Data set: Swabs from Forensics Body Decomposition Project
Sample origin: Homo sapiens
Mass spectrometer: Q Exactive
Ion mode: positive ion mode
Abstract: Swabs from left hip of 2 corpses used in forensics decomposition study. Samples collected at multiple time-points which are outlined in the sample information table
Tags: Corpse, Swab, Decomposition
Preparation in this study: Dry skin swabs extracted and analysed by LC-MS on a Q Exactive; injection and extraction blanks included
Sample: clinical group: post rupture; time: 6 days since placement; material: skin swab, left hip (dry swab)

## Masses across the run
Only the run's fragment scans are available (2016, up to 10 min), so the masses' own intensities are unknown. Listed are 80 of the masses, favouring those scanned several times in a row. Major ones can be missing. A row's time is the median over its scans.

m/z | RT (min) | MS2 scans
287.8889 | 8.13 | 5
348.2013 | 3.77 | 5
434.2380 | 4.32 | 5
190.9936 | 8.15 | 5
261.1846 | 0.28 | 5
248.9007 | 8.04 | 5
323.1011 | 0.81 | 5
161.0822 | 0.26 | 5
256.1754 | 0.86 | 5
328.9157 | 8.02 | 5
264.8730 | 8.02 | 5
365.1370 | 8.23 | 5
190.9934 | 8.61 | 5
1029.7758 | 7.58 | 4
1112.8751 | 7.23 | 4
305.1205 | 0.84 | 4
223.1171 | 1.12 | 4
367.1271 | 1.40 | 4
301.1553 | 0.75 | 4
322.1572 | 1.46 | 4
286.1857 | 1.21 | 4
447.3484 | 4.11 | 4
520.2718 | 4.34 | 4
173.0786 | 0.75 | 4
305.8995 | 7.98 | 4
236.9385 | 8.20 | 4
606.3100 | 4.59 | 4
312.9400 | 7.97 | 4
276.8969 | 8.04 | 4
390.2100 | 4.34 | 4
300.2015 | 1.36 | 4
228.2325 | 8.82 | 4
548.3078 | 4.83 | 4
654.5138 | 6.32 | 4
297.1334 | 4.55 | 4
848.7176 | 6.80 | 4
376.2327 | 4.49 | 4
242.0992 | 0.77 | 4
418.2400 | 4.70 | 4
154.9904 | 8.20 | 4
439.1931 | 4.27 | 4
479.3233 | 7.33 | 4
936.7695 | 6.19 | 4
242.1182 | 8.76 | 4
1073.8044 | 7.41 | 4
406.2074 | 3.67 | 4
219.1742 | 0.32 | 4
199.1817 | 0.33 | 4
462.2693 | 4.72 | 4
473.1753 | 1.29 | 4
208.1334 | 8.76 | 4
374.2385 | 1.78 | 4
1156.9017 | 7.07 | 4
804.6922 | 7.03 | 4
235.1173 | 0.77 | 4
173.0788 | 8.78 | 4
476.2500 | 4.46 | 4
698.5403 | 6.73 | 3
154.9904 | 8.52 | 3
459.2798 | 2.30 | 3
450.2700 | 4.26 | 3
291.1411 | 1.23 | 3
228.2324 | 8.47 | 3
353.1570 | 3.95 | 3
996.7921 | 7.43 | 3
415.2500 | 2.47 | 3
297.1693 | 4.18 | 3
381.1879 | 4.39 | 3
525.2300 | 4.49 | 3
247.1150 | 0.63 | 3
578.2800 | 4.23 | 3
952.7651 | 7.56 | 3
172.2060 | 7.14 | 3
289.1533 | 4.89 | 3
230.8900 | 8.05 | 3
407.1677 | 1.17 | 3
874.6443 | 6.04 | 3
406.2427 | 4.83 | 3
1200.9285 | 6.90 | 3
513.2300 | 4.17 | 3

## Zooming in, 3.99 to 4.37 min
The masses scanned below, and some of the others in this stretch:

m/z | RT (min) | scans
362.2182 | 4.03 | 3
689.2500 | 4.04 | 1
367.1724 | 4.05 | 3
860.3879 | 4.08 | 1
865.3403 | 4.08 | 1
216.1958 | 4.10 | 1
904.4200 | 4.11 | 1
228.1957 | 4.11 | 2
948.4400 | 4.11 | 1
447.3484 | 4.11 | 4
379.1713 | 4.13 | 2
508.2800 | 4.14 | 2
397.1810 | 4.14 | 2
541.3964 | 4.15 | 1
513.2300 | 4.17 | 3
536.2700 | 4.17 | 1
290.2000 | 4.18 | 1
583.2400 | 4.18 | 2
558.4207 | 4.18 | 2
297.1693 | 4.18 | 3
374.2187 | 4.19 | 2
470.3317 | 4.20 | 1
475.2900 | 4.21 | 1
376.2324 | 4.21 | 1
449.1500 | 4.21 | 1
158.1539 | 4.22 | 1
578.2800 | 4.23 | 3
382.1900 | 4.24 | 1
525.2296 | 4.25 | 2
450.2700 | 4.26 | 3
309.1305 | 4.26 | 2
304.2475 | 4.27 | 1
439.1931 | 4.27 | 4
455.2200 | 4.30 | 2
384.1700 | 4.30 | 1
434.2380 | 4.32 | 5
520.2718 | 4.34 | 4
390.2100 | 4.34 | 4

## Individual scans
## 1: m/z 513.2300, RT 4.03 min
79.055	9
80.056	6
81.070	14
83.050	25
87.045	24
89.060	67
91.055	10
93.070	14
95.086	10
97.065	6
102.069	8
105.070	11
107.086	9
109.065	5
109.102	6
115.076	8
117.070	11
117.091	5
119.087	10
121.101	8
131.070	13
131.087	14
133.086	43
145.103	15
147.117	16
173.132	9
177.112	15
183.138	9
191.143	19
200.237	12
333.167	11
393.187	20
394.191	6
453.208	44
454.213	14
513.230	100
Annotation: Ion C23H38NaO11+, likely [M+Na]+ of C23H38O11; structure open. Confidence 0.80.
Peak assignments:
  79.055 C6H7+
  81.070 C6H9+
  83.050 C5H7O+
  87.045 C4H7O2+
  89.060 C4H9O2+
  91.055 C7H7+
  93.070 C7H9+
  95.086 C7H11+
  97.065 C6H9O+
  105.070 C8H9+
  107.086 C8H11+
  109.065 C7H9O+
  109.102 C8H13+
  115.076 C6H11O2+
  117.070 C9H9+
  117.091 C6H13O2+
  121.101 C9H13+
  131.070 C6H11O3+
  147.117 C11H15+
  173.132 C13H17+
  183.138 C11H19O2+
  191.143 C13H19O+
  333.167 C17H26NaO5+
  393.187 C19H30NaO7+
  453.208 C21H34NaO9+ (C2H4O2 lost)
  513.230 precursor

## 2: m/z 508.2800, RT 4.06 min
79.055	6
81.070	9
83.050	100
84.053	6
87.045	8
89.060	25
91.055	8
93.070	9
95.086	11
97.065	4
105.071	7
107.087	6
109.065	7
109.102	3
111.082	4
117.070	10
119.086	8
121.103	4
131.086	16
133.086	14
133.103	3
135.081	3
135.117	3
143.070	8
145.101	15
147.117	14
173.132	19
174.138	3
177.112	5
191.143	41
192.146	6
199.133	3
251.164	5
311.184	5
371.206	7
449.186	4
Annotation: Ion C23H42NO11+, likely [M+NH4]+ of C23H38O11; structure open. Confidence 0.89.
Peak assignments:
  79.055 C6H7+
  81.070 C6H9+
  83.050 C5H7O+
  87.045 C4H7O2+
  89.060 C4H9O2+
  91.055 C7H7+
  93.070 C7H9+
  95.086 C7H11+
  105.071 C8H9+
  107.087 C8H11+
  109.065 C7H9O+
  111.082 C7H11O+
  117.070 C9H9+
  119.086 C9H11+
  131.086 C10H11+
  143.070 C7H11O3+
  145.101 C11H13+
  147.117 C11H15+
  173.132 C13H17+
  191.143 C13H19O+
  251.164 C15H23O3+
  311.184 C17H27O5+
  371.206 C19H31O7+

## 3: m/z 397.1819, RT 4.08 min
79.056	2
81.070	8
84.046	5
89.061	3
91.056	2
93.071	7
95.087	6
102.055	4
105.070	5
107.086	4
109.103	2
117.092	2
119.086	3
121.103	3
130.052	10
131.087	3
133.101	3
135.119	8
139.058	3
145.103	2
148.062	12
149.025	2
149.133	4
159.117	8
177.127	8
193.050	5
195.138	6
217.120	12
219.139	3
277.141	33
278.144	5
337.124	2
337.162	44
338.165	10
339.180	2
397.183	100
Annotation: Ion C18H30NaO8+, likely [M+Na]+ of C18H30O8; structure open. This scan alone may not settle the call. Confidence 0.89.
Peak assignments:
  79.056 C6H7+
  81.070 C6H9+
  89.061 C4H9O2+
  93.071 C7H9+
  95.087 C7H11+
  105.070 C8H9+
  107.086 C8H11+
  109.103 C8H13+
  117.092 C6H13O2+
  119.086 C9H11+
  149.133 C11H17+
  159.117 C12H15+
  177.127 C12H17O+
  193.050 C10H9O4+
  195.138 C12H19O2+
  217.120 C12H18NaO2+
  219.139 C14H19O2+
  277.141 C14H22NaO4+
  337.162 C16H26NaO6+ (C2H4O2 lost)
  397.183 precursor

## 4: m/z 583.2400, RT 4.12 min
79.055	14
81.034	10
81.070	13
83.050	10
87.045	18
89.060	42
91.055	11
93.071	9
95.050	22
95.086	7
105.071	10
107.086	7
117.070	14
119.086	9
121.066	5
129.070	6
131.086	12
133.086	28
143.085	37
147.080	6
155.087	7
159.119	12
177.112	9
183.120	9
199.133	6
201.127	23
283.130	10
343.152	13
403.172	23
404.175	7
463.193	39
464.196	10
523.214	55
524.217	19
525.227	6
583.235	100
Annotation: Ion C26H40NaO13+, likely [M+Na]+ of C26H40O13; structure open. Another ion of the same compound would help confirm this. Confidence 0.72.
Peak assignments:
  79.055 C6H7+
  81.034 C5H5O+
  81.070 C6H9+
  83.050 C5H7O+
  87.045 C4H7O2+
  89.060 C4H9O2+
  91.055 C7H7+
  93.071 C7H9+
  95.050 C6H7O+
  95.086 C7H11+
  105.071 C8H9+
  107.086 C8H11+
  117.070 C9H9+
  119.086 C9H11+
  129.070 C10H9+
  131.086 C10H11+
  143.085 C11H11+
  147.080 C10H11O+
  199.133 C11H19O3+
  201.127 C14H17O+
  283.130 C16H20NaO3+
  343.152 C18H24NaO5+
  403.172 C20H28NaO7+
  463.193 C22H32NaO9+
  523.214 C24H36NaO11+ (C2H4O2 lost)
  583.235 precursor

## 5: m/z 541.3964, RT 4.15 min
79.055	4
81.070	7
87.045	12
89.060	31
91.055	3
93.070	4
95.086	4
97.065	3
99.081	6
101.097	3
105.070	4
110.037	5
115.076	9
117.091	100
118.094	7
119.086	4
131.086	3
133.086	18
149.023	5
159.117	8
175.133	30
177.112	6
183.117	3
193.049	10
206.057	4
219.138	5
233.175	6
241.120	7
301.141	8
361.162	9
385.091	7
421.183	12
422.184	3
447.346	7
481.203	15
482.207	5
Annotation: Likely PPG (9), CC(O)COC(C)COC(C)COC(C)COC(C)COC(C)COC(C)COC(C)COC(C)CO (C27H56O10, [M+H]+). Confidence 0.85. Class: Organooxygen compounds.
Peak assignments:
  81.070 C6H9+
  87.045 C4H7O2+
  89.060 C4H9O2+ from *COC(C)CO
  93.070 C7H9+
  95.086 C7H11+
  99.081 C6H11O+
  105.070 C8H9+
  115.076 C6H11O2+
  117.091 C6H13O2+
  149.023 C8H5O3+
  159.117 C12H15+
  175.133 C9H19O3+
  193.049 C10H9O4+
  219.138 C14H19O2+
  233.175 C12H25O4+
Ranked candidates for C27H56O10 [M+H]+:
  PPG (9), CC(O)COC(C)COC(C)COC(C)COC(C)COC(C)COC(C)COC(C)COC(C)CO, p=0.85
  something else, p=0.15

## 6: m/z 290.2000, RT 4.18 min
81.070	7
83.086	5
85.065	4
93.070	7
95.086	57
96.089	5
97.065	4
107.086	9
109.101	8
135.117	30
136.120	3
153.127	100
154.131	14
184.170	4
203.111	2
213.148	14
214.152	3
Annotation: Small ions: 109.101 C8H13+, 95.086 C7H11+, 81.070 C6H9+.

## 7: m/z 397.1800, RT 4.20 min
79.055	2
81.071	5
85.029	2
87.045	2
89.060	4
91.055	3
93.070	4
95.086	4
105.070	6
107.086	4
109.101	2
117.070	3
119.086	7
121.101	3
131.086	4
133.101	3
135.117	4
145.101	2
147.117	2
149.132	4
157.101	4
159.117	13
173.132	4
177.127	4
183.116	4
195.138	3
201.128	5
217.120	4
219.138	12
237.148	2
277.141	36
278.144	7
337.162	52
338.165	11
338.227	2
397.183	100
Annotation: Best ion formula, uncertain: C18H30NaO8+. Another ion of the same compound would help confirm this. Confidence 0.65.
Peak assignments:
  81.071 C6H9+
  85.029 C4H5O2+
  87.045 C4H7O2+
  89.060 C4H9O2+
  91.055 C7H7+
  93.070 C7H9+
  95.086 C7H11+
  105.070 C8H9+
  107.086 C8H11+
  117.070 C9H9+
  119.086 C9H11+
  121.101 C9H13+
  131.086 C10H11+
  135.117 C10H15+
  145.101 C11H13+
  149.132 C11H17+
  157.101 C12H13+
  159.117 C12H15+
  173.132 C13H17+
  177.127 C12H17O+
  195.138 C12H19O2+
  201.128 C14H17O+
  217.120 C12H18NaO2+
  219.138 C14H19O2+
  277.141 C14H22NaO4+
  337.162 C16H26NaO6+ (C2H4O2 lost)
  397.183 precursor

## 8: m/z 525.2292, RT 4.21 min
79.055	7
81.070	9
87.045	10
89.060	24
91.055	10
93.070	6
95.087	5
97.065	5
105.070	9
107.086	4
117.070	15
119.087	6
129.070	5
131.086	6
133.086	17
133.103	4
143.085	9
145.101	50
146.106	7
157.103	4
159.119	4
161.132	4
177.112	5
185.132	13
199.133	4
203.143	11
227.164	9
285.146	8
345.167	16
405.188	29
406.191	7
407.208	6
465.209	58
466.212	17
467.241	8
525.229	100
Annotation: Ion C24H38NaO11+, likely [M+Na]+ of C24H38O11; structure open. Confidence 0.76.
Peak assignments:
  79.055 C6H7+
  81.070 C6H9+
  87.045 C4H7O2+
  89.060 C4H9O2+
  91.055 C7H7+
  93.070 C7H9+
  95.087 C7H11+
  97.065 C6H9O+
  105.070 C8H9+
  107.086 C8H11+
  117.070 C9H9+
  119.087 C9H11+
  129.070 C10H9+
  131.086 C10H11+
  143.085 C11H11+
  145.101 C11H13+
  161.132 C12H17+
  185.132 C14H17+
  199.133 C11H19O3+
  203.143 C14H19O+
  285.146 C16H22NaO3+
  345.167 C18H26NaO5+
  405.188 C20H30NaO7+
  465.209 C22H34NaO9+ (C2H4O2 lost)
  525.229 precursor

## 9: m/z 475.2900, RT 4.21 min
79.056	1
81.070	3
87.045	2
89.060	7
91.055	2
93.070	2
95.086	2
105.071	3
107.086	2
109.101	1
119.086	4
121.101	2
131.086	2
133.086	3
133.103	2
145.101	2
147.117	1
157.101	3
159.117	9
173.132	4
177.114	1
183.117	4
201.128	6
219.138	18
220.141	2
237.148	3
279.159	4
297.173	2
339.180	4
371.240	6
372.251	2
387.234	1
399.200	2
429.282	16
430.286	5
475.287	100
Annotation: Ion C22H44NaO9+, likely [M+Na]+ of C22H44O9; structure open. Another ion of the same compound would help confirm this. Confidence 0.82.
Peak assignments:
  79.056 C6H7+
  81.070 C6H9+
  87.045 C4H7O2+
  89.060 C4H9O2+
  91.055 C7H7+
  93.070 C7H9+
  95.086 C7H11+
  105.071 C8H9+
  107.086 C8H11+
  109.101 C8H13+
  119.086 C9H11+
  121.101 C9H13+
  131.086 C10H11+
  145.101 C11H13+
  147.117 C11H15+
  157.101 C12H13+
  159.117 C12H15+
  173.132 C13H17+
  183.117 C14H15+
  201.128 C14H17O+
  371.240 C18H36NaO6+
  387.234 C18H36NaO7+ (C4H8O2 lost)
  429.282 C21H42NaO7+ (CH2O2 lost)
  475.287 precursor

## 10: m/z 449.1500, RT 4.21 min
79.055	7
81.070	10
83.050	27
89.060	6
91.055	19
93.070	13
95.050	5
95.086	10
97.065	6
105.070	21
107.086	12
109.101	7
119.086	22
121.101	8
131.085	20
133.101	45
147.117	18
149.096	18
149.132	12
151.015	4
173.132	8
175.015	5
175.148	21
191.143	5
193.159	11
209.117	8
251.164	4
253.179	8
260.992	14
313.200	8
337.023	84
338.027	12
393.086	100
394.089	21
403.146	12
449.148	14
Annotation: Formula candidates: C28H21N2O4+, score 0.40; C20H25N4O6S+, score 0.09. Mass differences fit CH2O2 to 403.146. Small ions: 131.085 C10H11+, 121.101 C9H13+, 119.086 C9H11+, 109.101 C8H13+, 107.086 C8H11+, 105.070 C8H9+, 95.086 C7H11+, 93.070 C7H9+, 91.055 C7H7+, 89.060 C4H9O2+, 81.070 C6H9+, 79.055 C6H7+. Commonly read as 91.055 (benzyl or tropylium), though other structures fit.

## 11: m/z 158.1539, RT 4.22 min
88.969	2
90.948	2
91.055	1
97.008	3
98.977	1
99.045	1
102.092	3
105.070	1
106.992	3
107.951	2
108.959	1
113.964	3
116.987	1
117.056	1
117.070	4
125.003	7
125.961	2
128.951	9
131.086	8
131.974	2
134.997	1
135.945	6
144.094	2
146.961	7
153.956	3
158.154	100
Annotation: Best ion formula, uncertain: C9H20NO+.

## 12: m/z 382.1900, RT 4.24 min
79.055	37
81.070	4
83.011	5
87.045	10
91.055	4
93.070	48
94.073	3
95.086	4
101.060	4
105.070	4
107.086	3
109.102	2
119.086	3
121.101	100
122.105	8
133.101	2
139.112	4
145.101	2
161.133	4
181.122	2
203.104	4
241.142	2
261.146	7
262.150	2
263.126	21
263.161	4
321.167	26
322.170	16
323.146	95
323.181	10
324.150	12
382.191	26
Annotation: Mass differences fit C2H4O2 to 322.170. Small ions: 121.101 C9H13+, 93.070 C7H9+, 87.045 C4H7O2+, 79.055 C6H7+.

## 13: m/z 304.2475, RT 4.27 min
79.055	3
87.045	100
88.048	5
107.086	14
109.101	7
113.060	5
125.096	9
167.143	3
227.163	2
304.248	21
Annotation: Best ion formula, uncertain: C16H34NO4+. Confidence 0.83.
Peak assignments:
  87.045 C4H7O2+
  107.086 C8H11+
  109.101 C8H13+
  113.060 C6H9O2+
  125.096 C8H13O+
  304.248 precursor

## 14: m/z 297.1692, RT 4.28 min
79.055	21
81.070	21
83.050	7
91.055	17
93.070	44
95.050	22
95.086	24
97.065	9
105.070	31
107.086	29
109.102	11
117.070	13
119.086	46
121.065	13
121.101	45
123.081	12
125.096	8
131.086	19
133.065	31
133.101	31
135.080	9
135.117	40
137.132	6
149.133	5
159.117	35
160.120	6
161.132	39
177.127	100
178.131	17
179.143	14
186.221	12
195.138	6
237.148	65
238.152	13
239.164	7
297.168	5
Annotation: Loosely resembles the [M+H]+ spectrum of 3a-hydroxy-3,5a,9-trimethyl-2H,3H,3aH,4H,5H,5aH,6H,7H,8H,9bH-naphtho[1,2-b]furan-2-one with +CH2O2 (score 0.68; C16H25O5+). Formula candidates: C16H25O5+, score 0.72. If C16H25O5+: fragment formulas: 239.164 C14H23O3+, 237.148 C14H21O3+, 195.138 C12H19O2+, 179.143 C12H19O+, 177.127 C12H17O+, 161.132 C12H17+, 159.117 C12H15+, 149.133 C11H17+, 137.132 C10H17+, 135.117 C10H15+, 135.080 C9H11O+, 133.065 C9H9O+, 131.086 C10H11+, 125.096 C8H13O+, 123.081 C8H11O+, 121.101 C9H13+, 121.065 C8H9O+, 119.086 C9H11+, 117.070 C9H9+, 109.102 C8H13+, 107.086 C8H11+, 105.070 C8H9+, 97.065 C6H9O+, 95.086 C7H11+, 95.050 C6H7O+, 93.070 C7H9+, 91.055 C7H7+, 83.050 C5H7O+, 81.070 C6H9+, 79.055 C6H7+. Mass differences fit C2H4O2 to 237.148, C6H10O5 to 135.117.

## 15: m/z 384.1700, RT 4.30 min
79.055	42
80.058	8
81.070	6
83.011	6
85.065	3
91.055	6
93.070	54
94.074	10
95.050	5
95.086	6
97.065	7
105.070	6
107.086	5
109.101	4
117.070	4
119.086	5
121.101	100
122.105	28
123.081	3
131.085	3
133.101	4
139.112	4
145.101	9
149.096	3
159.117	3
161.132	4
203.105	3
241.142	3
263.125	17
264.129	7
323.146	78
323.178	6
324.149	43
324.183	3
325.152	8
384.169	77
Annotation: Ion C17H28NaO8+, likely [M+Na]+ of C17H28O8; structure open. What was isolated is the M+1 isotope of that ion. Confidence 0.78.

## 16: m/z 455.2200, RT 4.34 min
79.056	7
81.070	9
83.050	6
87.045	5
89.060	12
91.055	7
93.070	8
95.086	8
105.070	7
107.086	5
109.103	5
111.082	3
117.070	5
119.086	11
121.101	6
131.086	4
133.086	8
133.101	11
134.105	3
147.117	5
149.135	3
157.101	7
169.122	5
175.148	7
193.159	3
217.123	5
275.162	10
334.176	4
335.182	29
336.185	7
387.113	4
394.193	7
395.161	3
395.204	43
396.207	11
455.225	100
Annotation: Small ions: 157.101 C12H13+, 131.086 C10H11+, 121.101 C9H13+, 119.086 C9H11+, 117.070 C9H9+, 107.086 C8H11+, 105.070 C8H9+, 95.086 C7H11+, 93.070 C7H9+, 91.055 C7H7+, 89.060 C4H9O2+, 87.045 C4H7O2+, 81.070 C6H9+, 79.056 C6H7+. Commonly read as 91.055 (benzyl or tropylium), 89.060 (polyethylene glycol unit), though other structures fit.

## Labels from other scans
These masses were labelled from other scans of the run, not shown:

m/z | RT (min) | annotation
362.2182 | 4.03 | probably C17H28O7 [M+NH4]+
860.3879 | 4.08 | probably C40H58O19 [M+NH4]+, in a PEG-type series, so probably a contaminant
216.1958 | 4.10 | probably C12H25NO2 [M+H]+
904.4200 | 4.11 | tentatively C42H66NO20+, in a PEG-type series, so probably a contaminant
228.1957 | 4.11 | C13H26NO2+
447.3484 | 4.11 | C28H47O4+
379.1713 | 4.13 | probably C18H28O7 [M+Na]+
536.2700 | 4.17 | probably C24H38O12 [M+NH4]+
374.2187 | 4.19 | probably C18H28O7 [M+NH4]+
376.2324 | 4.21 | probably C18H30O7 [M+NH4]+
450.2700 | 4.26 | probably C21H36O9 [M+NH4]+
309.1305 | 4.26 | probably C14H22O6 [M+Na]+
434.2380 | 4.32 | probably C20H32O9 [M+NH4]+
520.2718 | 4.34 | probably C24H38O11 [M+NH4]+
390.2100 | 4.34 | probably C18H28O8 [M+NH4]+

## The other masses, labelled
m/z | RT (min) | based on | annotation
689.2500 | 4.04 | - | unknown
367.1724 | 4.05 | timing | probably [M+Na]+ of the molecule that gives 362.2182 (C17H28O7)
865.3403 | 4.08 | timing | probably [M+Na]+ of the molecule that gives 860.3879 (C40H58O19), in a PEG-type series, so probably a contaminant
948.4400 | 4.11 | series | probably an ethoxylated polymer, in a series with steps of C2H4O
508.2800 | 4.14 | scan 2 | probably C23H38O11 [M+NH4]+
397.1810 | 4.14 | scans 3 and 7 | probably C18H30O8 [M+Na]+
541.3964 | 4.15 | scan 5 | likely PPG (9), C27H56O10 [M+H]+, usually a lab contaminant
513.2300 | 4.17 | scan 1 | probably C23H38O11 [M+Na]+
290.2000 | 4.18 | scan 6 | unknown
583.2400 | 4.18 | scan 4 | probably C26H40O13 [M+Na]+
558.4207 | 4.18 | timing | probably [M+NH4]+ of the molecule that gives 541.3964 (likely PPG (9)), usually a lab contaminant
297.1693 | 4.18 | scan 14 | unknown
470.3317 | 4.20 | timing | probably [M+NH4]+ of the molecule that gives 475.2900 (C22H44O9)
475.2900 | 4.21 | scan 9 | probably C22H44O9 [M+Na]+
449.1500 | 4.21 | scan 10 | unknown
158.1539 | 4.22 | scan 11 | tentatively C9H20NO+
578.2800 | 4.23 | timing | probably [M+NH4]+ of the molecule that gives 583.2400 (C26H40O13)
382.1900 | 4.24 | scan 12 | unknown
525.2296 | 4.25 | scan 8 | probably C24H38O11 [M+Na]+
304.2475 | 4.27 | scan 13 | tentatively C16H34NO4+
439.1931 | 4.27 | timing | probably [M+Na]+ of the molecule that gives 434.2380 (C20H32O9)
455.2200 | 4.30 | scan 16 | unknown
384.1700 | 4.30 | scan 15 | perhaps an isotope peak of C17H28NaO8+

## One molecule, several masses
- At 4.03 min, 2 masses probably come from one molecule, C17H28O7: 362.2182 [M+NH4]+ and 367.1724 [M+Na]+.
- At 4.08 min, 2 masses probably come from one molecule, C40H58O19, in a PEG-type series, so probably a contaminant: 860.3879 [M+NH4]+ and 865.3403 [M+Na]+.
- At 4.15 min, 2 masses probably come from one molecule, likely PPG (9) (C27H56O10), usually a lab contaminant: 541.3964 [M+H]+ and 558.4207 [M+NH4]+.
- At 4.18 min, 2 masses probably come from one molecule, C26H40O13: 583.2400 [M+Na]+ and 578.2800 [M+NH4]+.
- At 4.21 min, 2 masses probably come from one molecule, C22H44O9: 475.2900 [M+Na]+ and 470.3317 [M+NH4]+.
- At 4.32 min, 2 masses probably come from one molecule, C20H32O9: 434.2380 [M+NH4]+ and 439.1931 [M+Na]+.